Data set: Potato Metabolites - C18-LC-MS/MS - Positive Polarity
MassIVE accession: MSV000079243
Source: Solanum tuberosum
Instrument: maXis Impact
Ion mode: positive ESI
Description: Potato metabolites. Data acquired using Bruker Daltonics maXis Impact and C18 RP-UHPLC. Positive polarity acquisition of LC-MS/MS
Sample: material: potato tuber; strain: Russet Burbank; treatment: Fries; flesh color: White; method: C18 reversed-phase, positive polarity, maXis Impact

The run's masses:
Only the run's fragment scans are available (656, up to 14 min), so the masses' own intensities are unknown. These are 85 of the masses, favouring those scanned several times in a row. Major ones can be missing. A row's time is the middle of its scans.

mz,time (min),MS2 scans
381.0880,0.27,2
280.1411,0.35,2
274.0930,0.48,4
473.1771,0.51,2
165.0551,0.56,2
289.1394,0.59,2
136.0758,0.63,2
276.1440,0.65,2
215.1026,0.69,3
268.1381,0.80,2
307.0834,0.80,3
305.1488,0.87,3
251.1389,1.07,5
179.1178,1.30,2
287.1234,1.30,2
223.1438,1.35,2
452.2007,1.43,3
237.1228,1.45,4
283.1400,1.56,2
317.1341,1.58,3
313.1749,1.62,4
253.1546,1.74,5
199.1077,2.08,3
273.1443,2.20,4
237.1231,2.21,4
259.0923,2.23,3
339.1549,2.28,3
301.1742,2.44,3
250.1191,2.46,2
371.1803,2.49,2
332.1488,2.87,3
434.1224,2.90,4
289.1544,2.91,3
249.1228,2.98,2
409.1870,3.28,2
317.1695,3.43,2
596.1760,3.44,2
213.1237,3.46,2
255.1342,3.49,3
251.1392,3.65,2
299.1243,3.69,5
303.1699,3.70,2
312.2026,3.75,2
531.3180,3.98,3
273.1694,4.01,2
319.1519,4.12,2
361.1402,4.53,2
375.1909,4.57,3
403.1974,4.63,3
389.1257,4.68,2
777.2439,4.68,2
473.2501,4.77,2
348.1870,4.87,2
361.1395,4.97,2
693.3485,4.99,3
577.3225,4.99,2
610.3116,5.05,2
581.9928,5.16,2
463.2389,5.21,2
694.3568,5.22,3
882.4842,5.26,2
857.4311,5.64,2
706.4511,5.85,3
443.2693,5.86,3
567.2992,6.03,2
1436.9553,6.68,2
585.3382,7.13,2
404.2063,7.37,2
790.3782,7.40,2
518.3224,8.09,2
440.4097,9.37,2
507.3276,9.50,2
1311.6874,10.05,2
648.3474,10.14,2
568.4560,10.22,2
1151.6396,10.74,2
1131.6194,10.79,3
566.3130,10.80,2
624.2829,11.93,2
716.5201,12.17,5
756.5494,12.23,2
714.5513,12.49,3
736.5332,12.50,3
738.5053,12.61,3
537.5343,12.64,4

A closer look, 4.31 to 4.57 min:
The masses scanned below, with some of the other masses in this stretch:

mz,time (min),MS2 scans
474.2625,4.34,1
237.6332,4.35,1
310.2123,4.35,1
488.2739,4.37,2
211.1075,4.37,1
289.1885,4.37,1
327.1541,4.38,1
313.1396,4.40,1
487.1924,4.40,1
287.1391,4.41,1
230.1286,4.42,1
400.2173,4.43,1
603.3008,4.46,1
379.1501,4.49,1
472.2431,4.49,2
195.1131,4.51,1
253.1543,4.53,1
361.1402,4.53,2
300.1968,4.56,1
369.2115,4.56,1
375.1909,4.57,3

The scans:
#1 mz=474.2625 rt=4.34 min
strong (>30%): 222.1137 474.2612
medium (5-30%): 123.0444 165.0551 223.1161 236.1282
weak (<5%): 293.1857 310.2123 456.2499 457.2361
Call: Likely Di-dihydrocaffeoyl spermidine, O=C(CCc1ccc(O)c(O)c1)NCCCCNCCCNC(=O)CCc1ccc(O)c(O)c1 (C25H35N3O6, [M+H]+).
Structure candidates for C25H35N3O6 [M+H]+, most likely first:
  0.81 Di-dihydrocaffeoyl spermidine, O=C(CCc1ccc(O)c(O)c1)NCCCCNCCCNC(=O)CCc1ccc(O)c(O)c1
  0.06 NCCCCN(CCCNC(=O)CCc1ccc(O)c(O)c1)C(=O)CCc1ccc(O)c(O)c1
  0.03 NCCCNCCCCN(C(=O)CCc1ccc(O)c(O)c1)C(=O)CCc1ccc(O)c(O)c1
  0.03 NCCCN(CCCCNC(=O)CCc1ccc(O)c(O)c1)C(=O)CCc1ccc(O)c(O)c1
  0.07 none of these
Peak formulas, by exact mass:
  123.0444 = C7H7O2+ (piece *Cc1ccc(O)c(O)c1)
  165.0551 = C9H9O3+ (piece *C(=O)CCc1ccc(O)c(O)c1)
  222.1137 = C12H16NO3+ (piece *CCCNC(=O)CCc1ccc(O)c(O)c1)
  236.1282 = C13H18NO3+ (piece *CCCCNC(=O)CCc1ccc(O)c(O)c1)
  293.1857 = C16H25N2O3+
  474.2612 = C25H36N3O6+ (precursor)

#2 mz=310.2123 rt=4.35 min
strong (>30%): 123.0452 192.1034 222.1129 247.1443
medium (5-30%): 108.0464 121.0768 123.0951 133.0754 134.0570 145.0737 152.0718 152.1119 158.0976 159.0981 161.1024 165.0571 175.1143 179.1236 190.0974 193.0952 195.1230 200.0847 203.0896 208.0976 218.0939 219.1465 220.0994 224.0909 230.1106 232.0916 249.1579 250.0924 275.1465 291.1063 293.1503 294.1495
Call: By mass alone: 152.0718 C8H10NO2+, 123.0452 C7H7O2+. No formula scored well. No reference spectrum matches.

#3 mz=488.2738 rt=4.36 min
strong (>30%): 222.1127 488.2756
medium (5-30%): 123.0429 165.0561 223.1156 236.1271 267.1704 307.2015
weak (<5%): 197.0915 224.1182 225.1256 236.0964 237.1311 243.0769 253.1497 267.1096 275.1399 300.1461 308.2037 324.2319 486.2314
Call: C26H38N3O6+; most likely C26H37N3O6 as [M+H]+. No structure assigned.
Structure candidates for C26H37N3O6 [M+H]+, most likely first:
  0.07 COc1cc(CCC(=O)NCCCCNCCCNC(=O)CCc2ccc(O)c(O)c2)ccc1O (in silico)
  0.06 COc1ccc(CCC(=O)NCCCCNCCCNC(=O)CCc2ccc(O)c(O)c2)cc1O (in silico)
  0.87 none of these
Peak formulas, by exact mass:
  165.0561 = C12H7N+•
  222.1127 = C12H16NO3+
  236.1271 = C13H18NO3+
  267.1704 = C14H23N2O3+
  307.2015 = C17H27N2O3+
  488.2756 = C26H38N3O6+ (precursor)

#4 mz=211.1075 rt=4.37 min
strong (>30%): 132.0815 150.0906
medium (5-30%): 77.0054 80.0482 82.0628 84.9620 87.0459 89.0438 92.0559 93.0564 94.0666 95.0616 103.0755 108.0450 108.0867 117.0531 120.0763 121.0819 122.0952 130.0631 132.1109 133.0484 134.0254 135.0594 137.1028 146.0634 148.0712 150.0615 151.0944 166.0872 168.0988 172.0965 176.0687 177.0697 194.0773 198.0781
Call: C10H15N2O3+; most likely C10H14N2O3 as [M+H]+. No structure assigned.

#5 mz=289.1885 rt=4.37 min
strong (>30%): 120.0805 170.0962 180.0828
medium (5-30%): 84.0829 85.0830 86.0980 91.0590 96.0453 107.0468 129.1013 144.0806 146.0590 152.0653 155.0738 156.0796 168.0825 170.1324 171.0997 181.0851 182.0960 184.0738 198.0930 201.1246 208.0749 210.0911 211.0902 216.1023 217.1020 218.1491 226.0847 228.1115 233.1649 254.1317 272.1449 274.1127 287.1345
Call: By mass alone: 120.0805 C8H10N+, 96.0453 C5H6NO+. No formula scored well. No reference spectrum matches.

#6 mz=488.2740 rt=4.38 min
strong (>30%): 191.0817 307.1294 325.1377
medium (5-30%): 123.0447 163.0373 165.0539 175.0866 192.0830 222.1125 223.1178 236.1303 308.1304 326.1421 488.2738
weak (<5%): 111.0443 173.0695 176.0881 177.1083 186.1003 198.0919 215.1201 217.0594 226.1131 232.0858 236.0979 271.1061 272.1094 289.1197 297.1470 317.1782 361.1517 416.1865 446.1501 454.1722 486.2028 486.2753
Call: C26H38N3O6+; most likely C26H37N3O6 as [M+H]+. No structure assigned. A better scan would help confirm this.
Structure candidates for C26H37N3O6 [M+H]+, most likely first:
  0.06 COc1cc(CCC(=O)NCCCCNCCCNC(=O)CCc2ccc(O)c(O)c2)ccc1O (in silico)
  0.05 COc1ccc(CCC(=O)NCCCCNCCCNC(=O)CCc2ccc(O)c(O)c2)cc1O (in silico)
  0.89 none of these
Peak formulas, by exact mass:
  111.0443 = C6H7O2+
  123.0447 = C7H7O2+
  165.0539 = C9H9O3+
  175.0866 = C10H11N2O+
  191.0817 = C10H11N2O2+
  222.1125 = C12H16NO3+
  307.1294 = C15H19N2O5+
  325.1377 = C15H21N2O6+
  488.2738 = C26H38N3O6+ (precursor)

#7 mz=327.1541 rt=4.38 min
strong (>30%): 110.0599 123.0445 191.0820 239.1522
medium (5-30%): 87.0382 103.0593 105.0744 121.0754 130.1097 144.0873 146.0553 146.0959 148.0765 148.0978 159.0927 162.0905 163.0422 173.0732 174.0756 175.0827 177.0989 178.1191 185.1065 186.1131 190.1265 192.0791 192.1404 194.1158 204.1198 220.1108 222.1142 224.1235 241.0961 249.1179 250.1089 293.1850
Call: Candidate ion formulas, none certain: C15H23N2O6+ 0.22. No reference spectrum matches.

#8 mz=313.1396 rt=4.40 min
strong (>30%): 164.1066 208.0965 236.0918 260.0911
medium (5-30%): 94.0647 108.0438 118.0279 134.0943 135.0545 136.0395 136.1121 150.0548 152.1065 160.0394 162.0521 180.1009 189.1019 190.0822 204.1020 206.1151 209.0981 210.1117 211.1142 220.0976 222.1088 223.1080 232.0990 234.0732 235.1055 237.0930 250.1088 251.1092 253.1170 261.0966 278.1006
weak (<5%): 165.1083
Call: C14H21N2O6+; most likely C14H20N2O6 as [M+H]+. No structure assigned.
Peak formulas, by exact mass:
  94.0647 = C6H8N+
  108.0438 = C6H6NO+
  118.0279 = C7H4NO+
  135.0545 = C7H7N2O+
  136.0395 = C7H6NO2+
  136.1121 = C9H14N+
  150.0548 = C8H8NO2+
  152.1065 = C9H14NO+
  160.0394 = C9H6NO2+
  164.1066 = C10H14NO+
  180.1009 = C10H14NO2+
  189.1019 = C11H13N2O+
  204.1020 = C12H14NO2+
  208.0965 = C11H14NO3+
  210.1117 = C11H16NO3+
  220.0976 = C12H14NO3+
  223.1080 = C11H15N2O3+
  236.0918 = C12H14NO4+
  250.1088 = C13H16NO4+
  253.1170 = C12H17N2O4+
  260.0911 = C14H14NO4+
  278.1006 = C14H16NO5+

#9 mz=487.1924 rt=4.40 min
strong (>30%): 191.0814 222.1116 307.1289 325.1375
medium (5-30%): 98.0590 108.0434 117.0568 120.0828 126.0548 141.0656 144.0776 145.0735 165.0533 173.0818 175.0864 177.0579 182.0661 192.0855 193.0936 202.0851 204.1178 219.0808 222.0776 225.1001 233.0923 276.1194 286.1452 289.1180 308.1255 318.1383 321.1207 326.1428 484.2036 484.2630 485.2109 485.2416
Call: C21H31N2O11+; most likely C21H30N2O11 as [M+H]+. No structure assigned. A better scan would help confirm this.
Peak formulas, by exact mass:
  98.0590 = C5H8NO+
  108.0434 = C6H6NO+
  126.0548 = C6H8NO2+
  141.0656 = C6H9N2O2+
  173.0818 = C8H13O4+
  175.0864 = C10H11N2O+
  182.0661 = C5H12NO6+
  191.0814 = C10H11N2O2+
  202.0851 = C12H12NO2+
  219.0808 = C16H11O+
  222.0776 = C11H12NO4+
  222.1116 = C12H16NO3+
  233.0923 = C12H13N2O3+
  286.1452 = C17H20NO3+
  289.1180 = C15H17N2O4+
  307.1289 = C15H19N2O5+
  318.1383 = C10H24NO10+

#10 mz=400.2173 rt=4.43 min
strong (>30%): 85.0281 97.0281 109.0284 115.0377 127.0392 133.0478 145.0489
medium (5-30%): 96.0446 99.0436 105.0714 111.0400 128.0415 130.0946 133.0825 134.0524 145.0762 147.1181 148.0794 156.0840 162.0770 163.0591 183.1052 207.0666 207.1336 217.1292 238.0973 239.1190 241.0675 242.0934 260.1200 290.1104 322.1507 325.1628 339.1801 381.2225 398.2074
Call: Tentative composition C16H34NO10+.
Peak formulas, by exact mass:
  85.0281 = C4H5O2+
  97.0281 = C5H5O2+
  99.0436 = C5H7O2+
  109.0284 = C6H5O2+
  127.0392 = C6H7O3+
  145.0489 = C6H9O4+
  147.1181 = C11H15+
  162.0770 = C6H12NO4+
  163.0591 = C6H11O5+
  183.1052 = C13H13N+•
  207.0666 = C11H11O4+
  290.1104 = C8H20NO10+
  322.1507 = C13H24NO8+

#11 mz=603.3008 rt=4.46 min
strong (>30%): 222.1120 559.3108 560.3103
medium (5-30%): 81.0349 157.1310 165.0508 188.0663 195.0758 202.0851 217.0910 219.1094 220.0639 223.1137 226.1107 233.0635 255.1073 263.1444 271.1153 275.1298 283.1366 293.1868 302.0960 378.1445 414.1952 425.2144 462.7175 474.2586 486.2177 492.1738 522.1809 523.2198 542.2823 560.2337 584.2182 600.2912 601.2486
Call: Mass differences fit CO2 to 559.3108, C5H7NO3 to 474.2586. No formula scored well. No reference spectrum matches.

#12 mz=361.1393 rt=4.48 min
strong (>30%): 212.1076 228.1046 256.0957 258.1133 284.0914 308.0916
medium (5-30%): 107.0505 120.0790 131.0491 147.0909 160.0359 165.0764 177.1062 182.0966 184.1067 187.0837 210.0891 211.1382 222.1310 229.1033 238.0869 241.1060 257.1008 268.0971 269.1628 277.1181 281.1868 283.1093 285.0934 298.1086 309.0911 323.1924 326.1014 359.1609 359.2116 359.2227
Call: C18H21N2O6+; most likely C18H20N2O6 as [M+H]+. No structure assigned.
Peak formulas, by exact mass:
  131.0491 = C9H7O+
  147.0909 = C9H11N2+
  165.0764 = C6H13O5+
  182.0966 = C13H12N+
  210.0891 = C11H14O4+•
  212.1076 = C14H14NO+
  238.0869 = C15H12NO2+
  241.1060 = C12H17O5+
  256.0957 = C15H14NO3+
  258.1133 = C15H16NO3+
  268.0971 = C16H14NO3+
  277.1181 = C14H17N2O4+
  283.1093 = C16H15N2O3+
  284.0914 = C16H14NO4+
  298.1086 = C17H16NO4+
  308.0916 = C18H14NO4+
  326.1014 = C18H16NO5+

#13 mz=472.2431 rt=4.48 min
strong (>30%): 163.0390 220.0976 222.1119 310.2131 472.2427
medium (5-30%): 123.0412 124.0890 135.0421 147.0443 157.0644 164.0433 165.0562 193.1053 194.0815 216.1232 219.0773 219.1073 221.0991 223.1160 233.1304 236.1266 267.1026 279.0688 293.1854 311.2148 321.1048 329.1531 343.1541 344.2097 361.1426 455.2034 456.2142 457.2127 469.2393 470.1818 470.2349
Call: Tentatively O=C(C=Cc1ccc(O)c(O)c1)NCCCNCCCCNC(=O)CCc1ccc(O)c(O)c1 (C25H33N3O6, [M+H]+).
Structure candidates for C25H33N3O6 [M+H]+, most likely first:
  0.58 O=C(C=Cc1ccc(O)c(O)c1)NCCCNCCCCNC(=O)CCc1ccc(O)c(O)c1
  0.42 none of these
Peak formulas, by exact mass:
  123.0412 = C2H7N2O4+
  147.0443 = C9H7O2+
  157.0644 = C11H9O+
  163.0390 = C9H7O3+
  165.0562 = C12H7N+•
  194.0815 = C10H12NO3+
  216.1232 = C10H18NO4+
  219.0773 = C11H11N2O3+
  220.0976 = C12H14NO3+
  222.1119 = C12H16NO3+
  236.1266 = C13H18NO3+
  267.1026 = C17H15O3+
  293.1854 = C16H25N2O3+
  310.2131 = C16H28N3O3+
  329.1531 = C23H21O2+
  343.1541 = C20H23O5+
  361.1426 = C23H21O4+
  456.2142 = C24H30N3O6+
  472.2427 = C25H34N3O6+ (precursor)

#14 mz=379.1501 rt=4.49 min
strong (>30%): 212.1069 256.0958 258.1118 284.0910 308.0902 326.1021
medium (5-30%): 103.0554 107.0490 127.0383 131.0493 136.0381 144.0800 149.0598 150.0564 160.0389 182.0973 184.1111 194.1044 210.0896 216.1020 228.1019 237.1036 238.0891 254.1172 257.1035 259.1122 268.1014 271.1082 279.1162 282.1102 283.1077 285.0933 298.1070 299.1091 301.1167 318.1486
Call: Tentative composition C18H23N2O7+. This ion alone may not settle the call.
Peak formulas, by exact mass:
  103.0554 = C8H7+
  107.0490 = C7H7O+
  127.0383 = C6H7O3+
  131.0493 = C9H7O+
  136.0381 = C7H6NO2+
  144.0800 = C10H10N+
  149.0598 = C9H9O2+
  160.0389 = C9H6NO2+
  182.0973 = C13H12N+
  184.1111 = C13H14N+
  210.0896 = C11H14O4+•
  212.1069 = C14H14NO+
  216.1020 = C13H14NO2+
  228.1019 = C14H14NO2+
  237.1036 = C15H13N2O+
  254.1172 = C16H16NO2+
  256.0958 = C15H14NO3+
  257.1035 = C12H17O6+
  258.1118 = C15H16NO3+
  271.1082 = C15H15N2O3+
  283.1077 = C16H15N2O3+
  284.0910 = C16H14NO4+
  298.1070 = C17H16NO4+
  301.1167 = C16H17N2O4+
  308.0902 = C18H14NO4+
  326.1021 = C18H16NO5+

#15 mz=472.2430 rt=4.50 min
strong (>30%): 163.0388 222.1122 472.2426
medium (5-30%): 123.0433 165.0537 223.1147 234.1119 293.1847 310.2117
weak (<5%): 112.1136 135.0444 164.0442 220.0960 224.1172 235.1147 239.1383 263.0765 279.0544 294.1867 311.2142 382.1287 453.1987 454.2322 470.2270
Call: Tentatively O=C(C=Cc1ccc(O)c(O)c1)NCCCCNCCCNC(=O)CCc1ccc(O)c(O)c1 (C25H33N3O6, [M+H]+). Class: Phenols.
Structure candidates for C25H33N3O6 [M+H]+, most likely first:
  0.60 O=C(C=Cc1ccc(O)c(O)c1)NCCCCNCCCNC(=O)CCc1ccc(O)c(O)c1
  0.40 none of these
Peak formulas, by exact mass:
  123.0433 = C7H7O2+
  163.0388 = C9H7O3+
  165.0537 = C9H9O3+
  220.0960 = C12H14NO3+
  222.1122 = C12H16NO3+
  234.1119 = C13H16NO3+
  293.1847 = C16H25N2O3+
  310.2117 = C16H28N3O3+
  472.2426 = C25H34N3O6+ (precursor)

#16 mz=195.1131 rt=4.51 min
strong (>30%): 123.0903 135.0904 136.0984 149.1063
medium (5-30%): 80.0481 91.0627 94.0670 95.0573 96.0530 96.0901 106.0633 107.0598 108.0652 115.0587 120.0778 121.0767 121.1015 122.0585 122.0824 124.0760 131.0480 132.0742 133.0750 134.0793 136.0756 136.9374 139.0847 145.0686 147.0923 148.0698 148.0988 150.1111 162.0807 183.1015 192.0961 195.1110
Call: C10H15N2O2+; most likely C10H14N2O2 as [M+H]+. No structure assigned. A better scan would help confirm this.
Peak formulas, by exact mass:
  107.0598 = C6H7N2+
  121.0767 = C7H9N2+
  121.1015 = C9H13+
  124.0760 = C7H10NO+
  131.0480 = C9H7O+
  133.0750 = C8H9N2+
  136.0756 = C8H10NO+
  136.0984 = C8H12N2+•
  147.0923 = C9H11N2+
  149.1063 = C9H13N2+
  195.1110 = C10H15N2O2+ (precursor)

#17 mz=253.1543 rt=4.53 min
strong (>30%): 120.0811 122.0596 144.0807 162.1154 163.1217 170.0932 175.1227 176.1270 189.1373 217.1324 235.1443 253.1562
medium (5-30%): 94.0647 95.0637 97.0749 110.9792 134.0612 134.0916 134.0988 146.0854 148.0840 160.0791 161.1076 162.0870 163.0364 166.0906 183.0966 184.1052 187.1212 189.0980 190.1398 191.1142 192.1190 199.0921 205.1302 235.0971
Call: Tentative composition C13H21N2O3+.
Peak formulas, by exact mass:
  94.0647 = C6H8N+
  97.0749 = C5H9N2+
  120.0811 = C8H10N+
  122.0596 = C7H8NO+
  134.0612 = C8H8NO+
  144.0807 = C10H10N+
  161.1076 = C10H13N2+
  162.1154 = C10H14N2+•
  175.1227 = C11H15N2+
  176.1270 = C8H18NO3+
  189.1373 = C12H17N2+
  217.1324 = C13H17N2O+
  235.1443 = C13H19N2O2+
  253.1562 = C13H21N2O3+ (precursor)

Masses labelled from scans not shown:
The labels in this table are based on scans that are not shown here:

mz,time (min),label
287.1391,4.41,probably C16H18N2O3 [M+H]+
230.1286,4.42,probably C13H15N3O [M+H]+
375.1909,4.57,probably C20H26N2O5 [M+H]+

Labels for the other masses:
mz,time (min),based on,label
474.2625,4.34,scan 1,"likely Di-dihydrocaffeoyl spermidine, C25H35N3O6 [M+H]+"
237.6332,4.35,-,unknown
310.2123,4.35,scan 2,unknown
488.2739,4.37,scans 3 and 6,probably C26H37N3O6 [M+H]+
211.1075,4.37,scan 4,probably C10H14N2O3 [M+H]+
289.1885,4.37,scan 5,unknown
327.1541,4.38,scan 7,unknown
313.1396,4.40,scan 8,probably C14H20N2O6 [M+H]+
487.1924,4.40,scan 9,probably C21H30N2O11 [M+H]+
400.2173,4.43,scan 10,tentatively C16H34NO10+
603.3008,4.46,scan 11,unknown
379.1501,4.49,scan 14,tentatively C18H23N2O7+
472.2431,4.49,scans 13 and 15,"tentatively O=C(C=Cc1ccc(O)c(O)c1)NCCCNCCCCNC(=O)CCc1ccc(O)c(O)c1, C25H33N3O6 [M+H]+"
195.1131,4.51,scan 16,probably C10H14N2O2 [M+H]+
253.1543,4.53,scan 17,tentatively C13H21N2O3+
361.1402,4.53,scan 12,probably C18H20N2O6 [M+H]+
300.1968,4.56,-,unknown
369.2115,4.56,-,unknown